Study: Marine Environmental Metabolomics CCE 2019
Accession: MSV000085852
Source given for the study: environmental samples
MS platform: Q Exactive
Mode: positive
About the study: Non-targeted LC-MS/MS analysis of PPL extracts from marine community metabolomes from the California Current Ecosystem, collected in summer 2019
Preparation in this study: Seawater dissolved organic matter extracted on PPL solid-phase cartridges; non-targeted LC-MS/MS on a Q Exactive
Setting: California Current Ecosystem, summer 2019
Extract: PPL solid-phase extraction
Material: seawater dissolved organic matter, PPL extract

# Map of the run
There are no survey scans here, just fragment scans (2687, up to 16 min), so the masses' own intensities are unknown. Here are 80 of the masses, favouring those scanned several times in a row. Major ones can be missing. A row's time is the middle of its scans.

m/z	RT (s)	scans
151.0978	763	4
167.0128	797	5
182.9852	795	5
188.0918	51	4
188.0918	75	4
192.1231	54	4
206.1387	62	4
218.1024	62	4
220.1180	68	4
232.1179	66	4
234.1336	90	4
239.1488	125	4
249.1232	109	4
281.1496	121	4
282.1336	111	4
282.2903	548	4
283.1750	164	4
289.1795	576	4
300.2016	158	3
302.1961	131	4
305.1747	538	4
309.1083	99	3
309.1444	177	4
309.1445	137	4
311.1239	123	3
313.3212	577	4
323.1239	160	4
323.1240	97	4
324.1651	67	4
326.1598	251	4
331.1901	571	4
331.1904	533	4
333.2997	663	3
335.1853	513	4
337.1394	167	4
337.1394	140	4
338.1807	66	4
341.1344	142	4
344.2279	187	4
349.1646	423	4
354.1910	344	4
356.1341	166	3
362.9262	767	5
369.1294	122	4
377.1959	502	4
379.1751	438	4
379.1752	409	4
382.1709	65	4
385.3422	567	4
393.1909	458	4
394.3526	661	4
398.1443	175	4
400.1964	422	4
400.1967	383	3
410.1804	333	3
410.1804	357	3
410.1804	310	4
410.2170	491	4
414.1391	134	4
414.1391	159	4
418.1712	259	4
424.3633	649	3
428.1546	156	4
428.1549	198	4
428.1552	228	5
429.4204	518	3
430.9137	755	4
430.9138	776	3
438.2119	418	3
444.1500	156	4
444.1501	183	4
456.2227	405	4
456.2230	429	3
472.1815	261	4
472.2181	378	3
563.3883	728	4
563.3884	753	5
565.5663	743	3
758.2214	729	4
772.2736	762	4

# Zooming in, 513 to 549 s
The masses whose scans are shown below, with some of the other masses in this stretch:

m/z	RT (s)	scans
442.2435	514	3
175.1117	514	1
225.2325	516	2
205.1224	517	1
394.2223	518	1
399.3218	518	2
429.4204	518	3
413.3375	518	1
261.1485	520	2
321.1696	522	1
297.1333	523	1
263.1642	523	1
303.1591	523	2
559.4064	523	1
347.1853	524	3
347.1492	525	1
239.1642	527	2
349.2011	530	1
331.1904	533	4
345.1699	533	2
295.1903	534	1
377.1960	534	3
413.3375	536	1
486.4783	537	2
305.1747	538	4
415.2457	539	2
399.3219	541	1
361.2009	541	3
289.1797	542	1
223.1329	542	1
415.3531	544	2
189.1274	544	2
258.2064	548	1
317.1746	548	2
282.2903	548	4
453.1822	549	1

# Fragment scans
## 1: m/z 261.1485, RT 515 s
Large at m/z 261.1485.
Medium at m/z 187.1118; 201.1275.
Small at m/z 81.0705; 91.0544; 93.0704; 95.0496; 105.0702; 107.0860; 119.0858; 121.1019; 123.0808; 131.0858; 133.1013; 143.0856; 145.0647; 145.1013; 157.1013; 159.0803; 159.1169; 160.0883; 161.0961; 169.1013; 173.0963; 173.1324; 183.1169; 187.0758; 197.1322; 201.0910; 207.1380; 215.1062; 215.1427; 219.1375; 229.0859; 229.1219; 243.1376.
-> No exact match. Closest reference: Leucodin, CC1=C2C(=O)CC(C)=C2C2OC(=O)C(C)C2CC1 ([M+H]+ 247.1329), shifted by +14.0157 (+CH2). 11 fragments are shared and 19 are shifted. So [M+H]+ of C16H20O3. The scaffold is a hypothesis.
Peak assignments: 261.1485 C16H21O3+ precursor; 201.1275 C14H17O+ loss of C2H4O2; 197.1322 C15H17+ loss of CH2O2 + H2O; 187.1118 C13H15O+ loss of C3H6O2; 183.1169 C14H15+ loss of C2H6O3; 173.1324 C13H17+ loss of C3H4O3; 173.0963 C12H13O+ loss of C4H8O2; 169.1013 C13H13+ loss of C3H8O3; 161.0961 C11H13O+; 159.1169 C12H15+; 159.0803 C11H11O+; 157.1013 C12H13+; 145.1013 C11H13+; 145.0647 C10H9O+; 143.0856 C11H11+; 133.1013 C10H13+; 131.0858 C10H11+; 123.0808 C8H11O+; 121.1019 C9H13+; 119.0858 C9H11+; 107.0860 C8H11+; 105.0702 C8H9+; 95.0496 C6H7O+; 93.0704 C7H9+; 91.0544 C7H7+; 81.0705 C6H9+

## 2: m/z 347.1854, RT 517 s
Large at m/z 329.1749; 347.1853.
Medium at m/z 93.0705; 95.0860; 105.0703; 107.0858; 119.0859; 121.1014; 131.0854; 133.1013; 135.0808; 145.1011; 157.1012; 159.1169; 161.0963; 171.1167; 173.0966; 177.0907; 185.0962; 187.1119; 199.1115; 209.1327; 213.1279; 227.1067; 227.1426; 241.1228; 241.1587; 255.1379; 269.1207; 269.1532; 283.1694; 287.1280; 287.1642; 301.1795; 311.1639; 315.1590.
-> Composition C20H27O5+; not identified further.
Peak assignments: 347.1853 C20H27O5+ precursor; 329.1749 C20H25O4+ loss of H2O; 287.1642 C18H23O3+ loss of C2H4O2; 287.1280 C17H19O4+ loss of C3H8O; 283.1694 C19H23O2+ loss of CH2O2 + H2O; 255.1379 C17H19O2+ loss of C3H8O3; 241.1587 C17H21O+; 241.1228 C16H17O2+; 227.1067 C15H15O2+; 213.1279 C15H17O+; 209.1327 C16H17+; 199.1115 C14H15O+; 187.1119 C13H15O+; 185.0962 C13H13O+; 177.0907 C11H13O2+; 173.0966 C12H13O+; 171.1167 C13H15+; 161.0963 C11H13O+; 159.1169 C12H15+; 157.1012 C12H13+; 145.1011 C11H13+; 135.0808 C9H11O+; 133.1013 C10H13+; 131.0854 C10H11+; 121.1014 C9H13+; 119.0859 C9H11+; 107.0858 C8H11+; 105.0703 C8H9+; 95.0860 C7H11+; 93.0705 C7H9+

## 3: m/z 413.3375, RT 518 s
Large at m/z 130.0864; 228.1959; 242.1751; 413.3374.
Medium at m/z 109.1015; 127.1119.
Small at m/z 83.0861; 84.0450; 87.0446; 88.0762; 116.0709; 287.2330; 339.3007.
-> Best formula C23H44N2O4 as [M+H]+; not identified further.
Peak assignments: 413.3374 C23H45N2O4+ precursor; 339.3007 C20H39N2O2+ loss of C3H6O2; 242.1751 C13H24NO3+; 228.1959 C13H26NO2+; 130.0864 C6H12NO2+; 127.1119 C8H15O+; 116.0709 C5H10NO2+; 109.1015 C8H13+

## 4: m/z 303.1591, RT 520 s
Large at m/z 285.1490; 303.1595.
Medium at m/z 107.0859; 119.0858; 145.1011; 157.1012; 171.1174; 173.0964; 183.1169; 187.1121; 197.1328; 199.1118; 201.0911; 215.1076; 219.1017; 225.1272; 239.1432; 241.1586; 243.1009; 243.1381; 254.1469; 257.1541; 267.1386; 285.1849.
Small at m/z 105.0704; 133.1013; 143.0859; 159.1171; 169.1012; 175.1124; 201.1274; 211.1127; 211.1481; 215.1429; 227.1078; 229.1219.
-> Composition C18H23O4+; not identified further.
Peak assignments: 303.1595 C18H23O4+ precursor; 285.1490 C18H21O3+ loss of H2O; 267.1386 C18H19O2+ loss of 2 H2O; 257.1541 C17H21O2+ loss of CH2O2; 243.1381 C16H19O2+ loss of C2H4O2; 241.1586 C17H21O+ loss of CH2O3; 239.1432 C17H19O+ loss of CH2O2 + H2O; 227.1078 C15H15O2+ loss of C3H8O2; 225.1272 C16H17O+ loss of C2H6O3; 219.1017 C13H15O3+ loss of C5H8O; 215.1429 C15H19O+ loss of C3H4O3; 215.1076 C14H15O2+ loss of C4H8O2; 211.1481 C16H19+ loss of C2H4O4; 211.1127 C15H15O+ loss of C3H8O3; 201.1274 C14H17O+; 201.0911 C13H13O2+; 199.1118 C14H15O+; 197.1328 C15H17+; 187.1121 C13H15O+; 183.1169 C14H15+; 175.1124 C12H15O+; 173.0964 C12H13O+; 171.1174 C13H15+; 169.1012 C13H13+; 159.1171 C12H15+; 157.1012 C12H13+; 145.1011 C11H13+; 143.0859 C11H11+; 133.1013 C10H13+; 119.0858 C9H11+; 107.0859 C8H11+; 105.0704 C8H9+

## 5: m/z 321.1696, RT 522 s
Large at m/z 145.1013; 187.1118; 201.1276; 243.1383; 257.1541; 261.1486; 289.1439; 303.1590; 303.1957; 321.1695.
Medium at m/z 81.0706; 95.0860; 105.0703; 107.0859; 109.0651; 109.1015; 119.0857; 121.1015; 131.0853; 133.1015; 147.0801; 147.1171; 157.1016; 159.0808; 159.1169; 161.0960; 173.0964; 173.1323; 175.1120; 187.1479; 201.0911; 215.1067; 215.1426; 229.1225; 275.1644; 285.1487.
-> C18H25O5+; most likely C18H24O5 as [M+H]+. No structure assigned.
Peak assignments: 321.1695 C18H25O5+ precursor; 303.1590 C18H23O4+ loss of H2O; 289.1439 C17H21O4+ loss of CH4O; 285.1487 C18H21O3+ loss of 2 H2O; 275.1644 C17H23O3+ loss of CH2O2; 261.1486 C16H21O3+ loss of C2H4O2; 257.1541 C17H21O2+ loss of CH2O2 + H2O; 243.1383 C16H19O2+ loss of C2H6O3; 229.1225 C15H17O2+ loss of C3H8O3; 215.1067 C14H15O2+; 201.1276 C14H17O+; 201.0911 C13H13O2+; 187.1479 C14H19+; 187.1118 C13H15O+; 175.1120 C12H15O+; 173.1323 C13H17+; 173.0964 C12H13O+; 161.0960 C11H13O+; 159.1169 C12H15+; 159.0808 C11H11O+; 157.1016 C12H13+; 147.1171 C11H15+; 147.0801 C10H11O+; 145.1013 C11H13+; 133.1015 C10H13+; 131.0853 C10H11+; 121.1015 C9H13+; 119.0857 C9H11+; 109.1015 C8H13+; 109.0651 C7H9O+; 107.0859 C8H11+; 105.0703 C8H9+; 95.0860 C7H11+; 81.0706 C6H9+

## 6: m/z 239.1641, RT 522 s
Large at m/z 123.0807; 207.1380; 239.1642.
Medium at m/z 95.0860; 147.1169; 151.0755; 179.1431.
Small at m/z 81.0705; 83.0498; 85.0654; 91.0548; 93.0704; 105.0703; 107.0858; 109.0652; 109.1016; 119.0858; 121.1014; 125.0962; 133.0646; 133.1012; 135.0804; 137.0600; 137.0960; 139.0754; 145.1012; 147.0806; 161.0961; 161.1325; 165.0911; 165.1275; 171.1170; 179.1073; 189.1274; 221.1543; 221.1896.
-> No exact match. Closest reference: Methyl jasmonate, CCC=CCC1C(=O)CCC1CC(=O)OC ([M+H]+ 225.1485), shifted by +14.0157 (+CH2). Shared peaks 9, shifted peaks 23. Likely C14H22O3, observed as [M+H]+. The formula is firmer than the structure.
Peak assignments: 239.1642 C14H23O3+ precursor; 221.1543 C14H21O2+ loss of H2O; 207.1380 C13H19O2+ loss of CH4O; 189.1274 C13H17O+; 179.1431 C12H19O+ loss of C2H4O2; 179.1073 C11H15O2+ loss of C3H8O; 165.1275 C11H17O+ loss of C3H6O2; 165.0911 C10H13O2+ loss of C4H10O; 161.1325 C12H17+ loss of C2H6O3; 151.0755 C9H11O2+ loss of C5H12O; 147.1169 C11H15+ loss of C3H8O3; 145.1012 C11H13+; 137.0960 C9H13O+; 137.0600 C8H9O2+; 133.1012 C10H13+; 125.0962 C8H13O+; 123.0807 C8H11O+; 121.1014 C9H13+; 119.0858 C9H11+; 109.1016 C8H13+; 109.0652 C7H9O+; 107.0858 C8H11+; 105.0703 C8H9+; 95.0860 C7H11+; 93.0704 C7H9+; 91.0548 C7H7+; 85.0654 C5H9O+; 83.0498 C5H7O+; 81.0705 C6H9+

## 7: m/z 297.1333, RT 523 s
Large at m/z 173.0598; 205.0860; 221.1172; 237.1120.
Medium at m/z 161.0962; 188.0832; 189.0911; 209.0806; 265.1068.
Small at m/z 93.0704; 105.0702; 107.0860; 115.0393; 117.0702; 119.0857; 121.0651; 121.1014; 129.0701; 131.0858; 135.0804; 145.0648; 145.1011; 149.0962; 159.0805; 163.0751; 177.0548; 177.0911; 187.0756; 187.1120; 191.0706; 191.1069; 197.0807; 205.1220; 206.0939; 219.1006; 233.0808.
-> C15H21O6+; most likely C15H20O6 as [M+H]+. No structure assigned.
Peak assignments: 237.1120 C13H17O4+ loss of C2H4O2; 233.0808 C13H13O4+; 221.1172 C13H17O3+ loss of C2H4O3; 209.0806 C11H13O4+ loss of C4H8O2; 206.0939 C12H14O3+•; 205.1220 C13H17O2+ loss of C2H4O4; 205.0860 C12H13O3+ loss of C3H8O3; 197.0807 C10H13O4+; 191.1069 C12H15O2+; 191.0706 C11H11O3+; 189.0911 C12H13O2+; 188.0832 C12H12O2+•; 187.0756 C12H11O2+; 177.0911 C11H13O2+; 177.0548 C10H9O3+; 163.0751 C10H11O2+; 161.0962 C11H13O+; 159.0805 C11H11O+; 149.0962 C10H13O+; 145.1011 C11H13+; 145.0648 C10H9O+; 135.0804 C9H11O+; 131.0858 C10H11+; 121.0651 C8H9O+; 119.0857 C9H11+; 117.0702 C9H9+; 115.0393 C5H7O3+; 107.0860 C8H11+; 93.0704 C7H9+

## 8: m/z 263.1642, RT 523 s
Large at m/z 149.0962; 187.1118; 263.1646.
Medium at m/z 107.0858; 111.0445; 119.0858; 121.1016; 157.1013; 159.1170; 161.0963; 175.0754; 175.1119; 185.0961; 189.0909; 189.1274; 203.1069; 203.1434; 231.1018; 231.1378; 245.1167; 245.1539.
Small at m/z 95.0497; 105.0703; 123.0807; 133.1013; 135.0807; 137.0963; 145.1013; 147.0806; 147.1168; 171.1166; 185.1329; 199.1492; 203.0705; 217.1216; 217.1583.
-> C16H23O3+; most likely C16H22O3 as [M+H]+. No structure assigned.
Peak assignments: 263.1646 C16H23O3+ precursor; 245.1539 C16H21O2+ loss of H2O; 231.1378 C15H19O2+ loss of CH4O; 203.1434 C14H19O+ loss of C2H4O2; 203.1069 C13H15O2+ loss of C3H8O; 199.1492 C15H19+ loss of CH2O2 + H2O; 189.1274 C13H17O+ loss of C3H6O2; 189.0909 C12H13O2+ loss of C4H10O; 187.1118 C13H15O+ loss of C3H8O2; 185.1329 C14H17+ loss of C2H6O3; 185.0961 C13H13O+; 175.1119 C12H15O+ loss of C4H8O2; 175.0754 C11H11O2+ loss of C5H12O; 171.1166 C13H15+ loss of C3H8O3; 161.0963 C11H13O+; 159.1170 C12H15+; 157.1013 C12H13+; 149.0962 C10H13O+; 147.1168 C11H15+; 147.0806 C10H11O+; 145.1013 C11H13+; 137.0963 C9H13O+; 135.0807 C9H11O+; 133.1013 C10H13+; 123.0807 C8H11O+; 121.1016 C9H13+; 119.0858 C9H11+; 111.0445 C6H7O2+; 107.0858 C8H11+; 105.0703 C8H9+; 95.0497 C6H7O+

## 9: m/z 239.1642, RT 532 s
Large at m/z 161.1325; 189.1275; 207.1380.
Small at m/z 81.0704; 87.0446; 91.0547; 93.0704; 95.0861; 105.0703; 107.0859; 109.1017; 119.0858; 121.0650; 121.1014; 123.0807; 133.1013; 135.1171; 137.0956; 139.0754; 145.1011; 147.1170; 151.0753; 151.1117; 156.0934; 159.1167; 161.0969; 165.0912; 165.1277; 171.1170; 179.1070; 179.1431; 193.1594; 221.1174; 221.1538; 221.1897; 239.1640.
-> Composition C14H23O3+; not identified further.
Peak assignments: 239.1640 C14H23O3+ precursor; 221.1538 C14H21O2+ loss of H2O; 207.1380 C13H19O2+ loss of CH4O; 189.1275 C13H17O+; 179.1431 C12H19O+ loss of C2H4O2; 171.1170 C13H15+; 161.1325 C12H17+ loss of C2H6O3; 147.1170 C11H15+ loss of C3H8O3; 139.0754 C8H11O2+; 133.1013 C10H13+; 121.1014 C9H13+; 119.0858 C9H11+; 107.0859 C8H11+; 105.0703 C8H9+; 87.0446 C4H7O2+

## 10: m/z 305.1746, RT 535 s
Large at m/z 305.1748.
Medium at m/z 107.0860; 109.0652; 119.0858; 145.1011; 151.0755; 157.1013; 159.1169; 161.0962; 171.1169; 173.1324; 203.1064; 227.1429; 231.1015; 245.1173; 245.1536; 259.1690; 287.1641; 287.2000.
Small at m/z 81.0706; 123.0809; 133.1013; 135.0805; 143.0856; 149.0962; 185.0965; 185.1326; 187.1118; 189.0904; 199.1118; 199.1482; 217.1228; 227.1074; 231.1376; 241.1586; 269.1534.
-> Composition C18H25O4+; not identified further.
Peak assignments: 305.1748 C18H25O4+ precursor; 287.1641 C18H23O3+ loss of H2O; 245.1536 C16H21O2+ loss of C2H4O2; 245.1173 C15H17O3+ loss of C3H8O; 241.1586 C17H21O+ loss of CH2O2 + H2O; 231.1015 C14H15O3+ loss of C4H10O; 227.1429 C16H19O+ loss of C2H6O3; 227.1074 C15H15O2+; 217.1228 C14H17O2+ loss of C4H8O2; 203.1064 C13H15O2+; 199.1482 C15H19+; 199.1118 C14H15O+; 187.1118 C13H15O+; 185.1326 C14H17+; 185.0965 C13H13O+; 173.1324 C13H17+; 171.1169 C13H15+; 161.0962 C11H13O+; 159.1169 C12H15+; 157.1013 C12H13+; 151.0755 C9H11O2+; 149.0962 C10H13O+; 145.1011 C11H13+; 143.0856 C11H11+; 135.0805 C9H11O+; 133.1013 C10H13+; 123.0809 C8H11O+; 119.0858 C9H11+; 109.0652 C7H9O+; 107.0860 C8H11+; 81.0706 C6H9+

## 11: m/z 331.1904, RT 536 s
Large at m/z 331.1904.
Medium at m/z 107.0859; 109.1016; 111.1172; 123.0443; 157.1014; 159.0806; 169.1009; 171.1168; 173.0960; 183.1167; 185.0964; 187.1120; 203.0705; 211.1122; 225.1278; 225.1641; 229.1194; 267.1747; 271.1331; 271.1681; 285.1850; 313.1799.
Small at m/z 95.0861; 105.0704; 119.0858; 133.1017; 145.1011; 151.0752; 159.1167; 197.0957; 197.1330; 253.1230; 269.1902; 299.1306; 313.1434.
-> Composition C20H27O4+; not identified further.
Peak assignments: 331.1904 C20H27O4+ precursor; 313.1799 C20H25O3+ loss of H2O; 285.1850 C19H25O2+ loss of CH2O2; 271.1331 C17H19O3+ loss of C3H8O; 269.1902 C19H25O+ loss of CH2O3; 267.1747 C19H23O+ loss of CH2O2 + H2O; 253.1230 C17H17O2+; 225.1641 C17H21+; 225.1278 C16H17O+; 211.1122 C15H15O+; 203.0705 C12H11O3+; 197.1330 C15H17+; 187.1120 C13H15O+; 185.0964 C13H13O+; 183.1167 C14H15+; 173.0960 C12H13O+; 171.1168 C13H15+; 169.1009 C13H13+; 159.1167 C12H15+; 159.0806 C11H11O+; 157.1014 C12H13+; 151.0752 C9H11O2+; 145.1011 C11H13+; 133.1017 C10H13+; 123.0443 C7H7O2+; 119.0858 C9H11+; 111.1172 C8H15+; 109.1016 C8H13+; 107.0859 C8H11+; 105.0704 C8H9+; 95.0861 C7H11+

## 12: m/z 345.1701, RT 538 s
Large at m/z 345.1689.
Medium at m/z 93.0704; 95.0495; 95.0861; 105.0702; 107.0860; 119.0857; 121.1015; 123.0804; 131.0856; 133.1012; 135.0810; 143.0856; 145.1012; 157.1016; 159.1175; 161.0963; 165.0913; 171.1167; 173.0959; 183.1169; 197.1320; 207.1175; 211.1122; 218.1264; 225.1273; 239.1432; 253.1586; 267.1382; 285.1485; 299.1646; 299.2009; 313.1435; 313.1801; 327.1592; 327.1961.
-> Composition C20H25O5+; not identified further.
Peak assignments: 345.1689 C20H25O5+ precursor; 327.1592 C20H23O4+ loss of H2O; 313.1435 C19H21O4+ loss of CH4O; 299.1646 C19H23O3+ loss of CH2O2; 285.1485 C18H21O3+ loss of C2H4O2; 267.1382 C18H19O2+ loss of C2H6O3; 253.1586 C18H21O+ loss of C2H4O4; 239.1432 C17H19O+; 225.1273 C16H17O+; 211.1122 C15H15O+; 207.1175 C16H15+; 183.1169 C14H15+; 173.0959 C12H13O+; 171.1167 C13H15+; 165.0913 C10H13O2+; 161.0963 C11H13O+; 159.1175 C12H15+; 157.1016 C12H13+; 145.1012 C11H13+; 143.0856 C11H11+; 135.0810 C9H11O+; 133.1012 C10H13+; 131.0856 C10H11+; 123.0804 C8H11O+; 121.1015 C9H13+; 119.0857 C9H11+; 107.0860 C8H11+; 105.0702 C8H9+; 95.0861 C7H11+; 95.0495 C6H7O+; 93.0704 C7H9+

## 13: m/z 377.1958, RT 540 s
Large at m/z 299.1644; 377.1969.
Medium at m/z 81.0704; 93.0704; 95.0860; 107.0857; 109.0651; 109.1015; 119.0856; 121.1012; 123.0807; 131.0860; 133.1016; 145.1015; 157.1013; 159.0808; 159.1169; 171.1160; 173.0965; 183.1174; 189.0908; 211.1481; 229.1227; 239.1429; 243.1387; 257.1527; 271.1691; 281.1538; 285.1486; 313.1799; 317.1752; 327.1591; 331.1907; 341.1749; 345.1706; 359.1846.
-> C21H29O6+; most likely C21H28O6 as [M+H]+. No structure assigned. Class: Prenol lipids.
Peak assignments: 377.1969 C21H29O6+ precursor; 345.1706 C20H25O5+ loss of CH4O; 341.1749 C21H25O4+ loss of 2 H2O; 331.1907 C20H27O4+ loss of CH2O2; 327.1591 C20H23O4+; 317.1752 C19H25O4+ loss of C2H4O2; 313.1799 C20H25O3+ loss of CH2O2 + H2O; 299.1644 C19H23O3+ loss of C2H6O3; 285.1486 C18H21O3+ loss of C3H8O3; 281.1538 C19H21O2+; 243.1387 C16H19O2+; 239.1429 C17H19O+; 229.1227 C15H17O2+; 211.1481 C16H19+; 189.0908 C12H13O2+; 183.1174 C14H15+; 173.0965 C12H13O+; 159.1169 C12H15+; 159.0808 C11H11O+; 157.1013 C12H13+; 145.1015 C11H13+; 133.1016 C10H13+; 131.0860 C10H11+; 123.0807 C8H11O+; 121.1012 C9H13+; 119.0856 C9H11+; 109.1015 C8H13+; 109.0651 C7H9O+; 107.0857 C8H11+; 95.0860 C7H11+; 93.0704 C7H9+; 81.0704 C6H9+

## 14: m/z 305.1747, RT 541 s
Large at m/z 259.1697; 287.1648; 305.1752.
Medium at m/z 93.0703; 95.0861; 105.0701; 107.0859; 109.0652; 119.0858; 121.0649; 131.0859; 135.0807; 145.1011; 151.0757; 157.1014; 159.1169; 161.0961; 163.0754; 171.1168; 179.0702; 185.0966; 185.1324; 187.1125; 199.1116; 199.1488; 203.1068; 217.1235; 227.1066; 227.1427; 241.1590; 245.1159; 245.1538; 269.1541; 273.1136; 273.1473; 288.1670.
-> Composition C18H25O4+; not identified further.
Peak assignments: 305.1752 C18H25O4+ precursor; 287.1648 C18H23O3+ loss of H2O; 269.1541 C18H21O2+ loss of 2 H2O; 259.1697 C17H23O2+ loss of CH2O2; 245.1538 C16H21O2+ loss of C2H4O2; 241.1590 C17H21O+ loss of CH2O2 + H2O; 227.1066 C15H15O2+; 217.1235 C14H17O2+ loss of C4H8O2; 203.1068 C13H15O2+; 199.1488 C15H19+; 199.1116 C14H15O+; 187.1125 C13H15O+; 185.1324 C14H17+; 185.0966 C13H13O+; 179.0702 C10H11O3+; 171.1168 C13H15+; 163.0754 C10H11O2+; 161.0961 C11H13O+; 159.1169 C12H15+; 157.1014 C12H13+; 151.0757 C9H11O2+; 145.1011 C11H13+; 135.0807 C9H11O+; 131.0859 C10H11+; 121.0649 C8H9O+; 119.0858 C9H11+; 109.0652 C7H9O+; 107.0859 C8H11+; 105.0701 C8H9+; 95.0861 C7H11+; 93.0703 C7H9+

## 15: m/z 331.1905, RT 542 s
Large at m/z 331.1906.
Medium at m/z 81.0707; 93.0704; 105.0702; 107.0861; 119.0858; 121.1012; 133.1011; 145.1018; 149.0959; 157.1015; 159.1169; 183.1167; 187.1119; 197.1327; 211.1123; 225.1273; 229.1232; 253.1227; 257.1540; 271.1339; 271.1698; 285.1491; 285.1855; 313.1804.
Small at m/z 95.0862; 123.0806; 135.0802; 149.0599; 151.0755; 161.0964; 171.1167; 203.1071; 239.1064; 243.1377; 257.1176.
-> Composition C20H27O4+; not identified further.
Peak assignments: 331.1906 C20H27O4+ precursor; 313.1804 C20H25O3+ loss of H2O; 285.1855 C19H25O2+ loss of CH2O2; 285.1491 C18H21O3+ loss of C2H6O; 271.1698 C18H23O2+ loss of C2H4O2; 271.1339 C17H19O3+ loss of C3H8O; 257.1540 C17H21O2+ loss of C3H6O2; 257.1176 C16H17O3+ loss of C4H10O; 253.1227 C17H17O2+; 229.1232 C15H17O2+; 225.1273 C16H17O+; 211.1123 C15H15O+; 203.1071 C13H15O2+; 197.1327 C15H17+; 187.1119 C13H15O+; 183.1167 C14H15+; 171.1167 C13H15+; 161.0964 C11H13O+; 159.1169 C12H15+; 157.1015 C12H13+; 151.0755 C9H11O2+; 149.0959 C10H13O+; 149.0599 C9H9O2+; 145.1018 C11H13+; 135.0802 C9H11O+; 133.1011 C10H13+; 123.0806 C8H11O+; 121.1012 C9H13+; 119.0858 C9H11+; 107.0861 C8H11+; 105.0702 C8H9+; 95.0862 C7H11+; 93.0704 C7H9+; 81.0707 C6H9+

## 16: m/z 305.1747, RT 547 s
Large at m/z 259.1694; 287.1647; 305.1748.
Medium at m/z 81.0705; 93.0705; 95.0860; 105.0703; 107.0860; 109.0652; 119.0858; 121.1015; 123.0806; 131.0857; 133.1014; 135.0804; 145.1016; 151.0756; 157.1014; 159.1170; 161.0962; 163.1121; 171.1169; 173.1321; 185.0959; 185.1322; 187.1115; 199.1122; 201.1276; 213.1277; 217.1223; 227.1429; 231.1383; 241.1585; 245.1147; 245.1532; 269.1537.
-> Composition C18H25O4+; not identified further.
Peak assignments: 305.1748 C18H25O4+ precursor; 287.1647 C18H23O3+ loss of H2O; 269.1537 C18H21O2+ loss of 2 H2O; 259.1694 C17H23O2+ loss of CH2O2; 231.1383 C15H19O2+ loss of C3H6O2; 227.1429 C16H19O+ loss of C2H6O3; 217.1223 C14H17O2+ loss of C4H8O2; 213.1277 C15H17O+ loss of C3H8O3; 201.1276 C14H17O+; 199.1122 C14H15O+; 187.1115 C13H15O+; 185.1322 C14H17+; 185.0959 C13H13O+; 173.1321 C13H17+; 171.1169 C13H15+; 163.1121 C11H15O+; 161.0962 C11H13O+; 159.1170 C12H15+; 157.1014 C12H13+; 151.0756 C9H11O2+; 145.1016 C11H13+; 135.0804 C9H11O+; 133.1014 C10H13+; 131.0857 C10H11+; 123.0806 C8H11O+; 121.1015 C9H13+; 119.0858 C9H11+; 109.0652 C7H9O+; 107.0860 C8H11+; 105.0703 C8H9+; 95.0860 C7H11+; 93.0705 C7H9+; 81.0705 C6H9+

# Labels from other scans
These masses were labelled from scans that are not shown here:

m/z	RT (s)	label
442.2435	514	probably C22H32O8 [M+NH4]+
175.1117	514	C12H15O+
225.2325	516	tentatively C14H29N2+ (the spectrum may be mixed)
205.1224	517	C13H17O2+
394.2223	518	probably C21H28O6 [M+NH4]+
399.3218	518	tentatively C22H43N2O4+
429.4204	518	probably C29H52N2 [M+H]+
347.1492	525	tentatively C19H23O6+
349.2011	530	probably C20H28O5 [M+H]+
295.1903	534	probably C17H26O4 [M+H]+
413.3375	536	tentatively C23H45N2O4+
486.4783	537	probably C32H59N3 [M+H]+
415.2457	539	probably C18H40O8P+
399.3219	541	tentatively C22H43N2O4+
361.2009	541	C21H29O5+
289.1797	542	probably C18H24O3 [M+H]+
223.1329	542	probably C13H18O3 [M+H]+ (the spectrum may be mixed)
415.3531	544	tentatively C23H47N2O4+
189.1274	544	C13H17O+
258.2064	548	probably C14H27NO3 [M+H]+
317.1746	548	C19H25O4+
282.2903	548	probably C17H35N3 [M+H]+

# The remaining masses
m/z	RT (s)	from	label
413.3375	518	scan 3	probably C23H44N2O4 [M+H]+
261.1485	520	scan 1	probably C16H20O3 [M+H]+
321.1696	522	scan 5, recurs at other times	probably C18H24O5 [M+H]+ (perhaps background, or a peak's tail)
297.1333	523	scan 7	probably C15H20O6 [M+H]+
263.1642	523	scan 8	probably C16H22O3 [M+H]+
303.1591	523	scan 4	C18H23O4+
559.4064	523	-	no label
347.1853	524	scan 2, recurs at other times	C20H27O5+ (perhaps background, or a peak's tail)
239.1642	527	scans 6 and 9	probably C14H22O3 [M+H]+
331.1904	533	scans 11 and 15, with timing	probably [M+H-H2O]+ of the molecule that gives 349.2011 (C20H28O5)
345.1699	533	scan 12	C20H25O5+
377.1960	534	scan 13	probably C21H28O6 [M+H]+
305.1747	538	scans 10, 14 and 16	C18H25O4+
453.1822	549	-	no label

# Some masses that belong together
- At 530 s, 2 masses probably come from one molecule, C20H28O5: 349.2011 [M+H]+ and 331.1904 [M+H-H2O]+.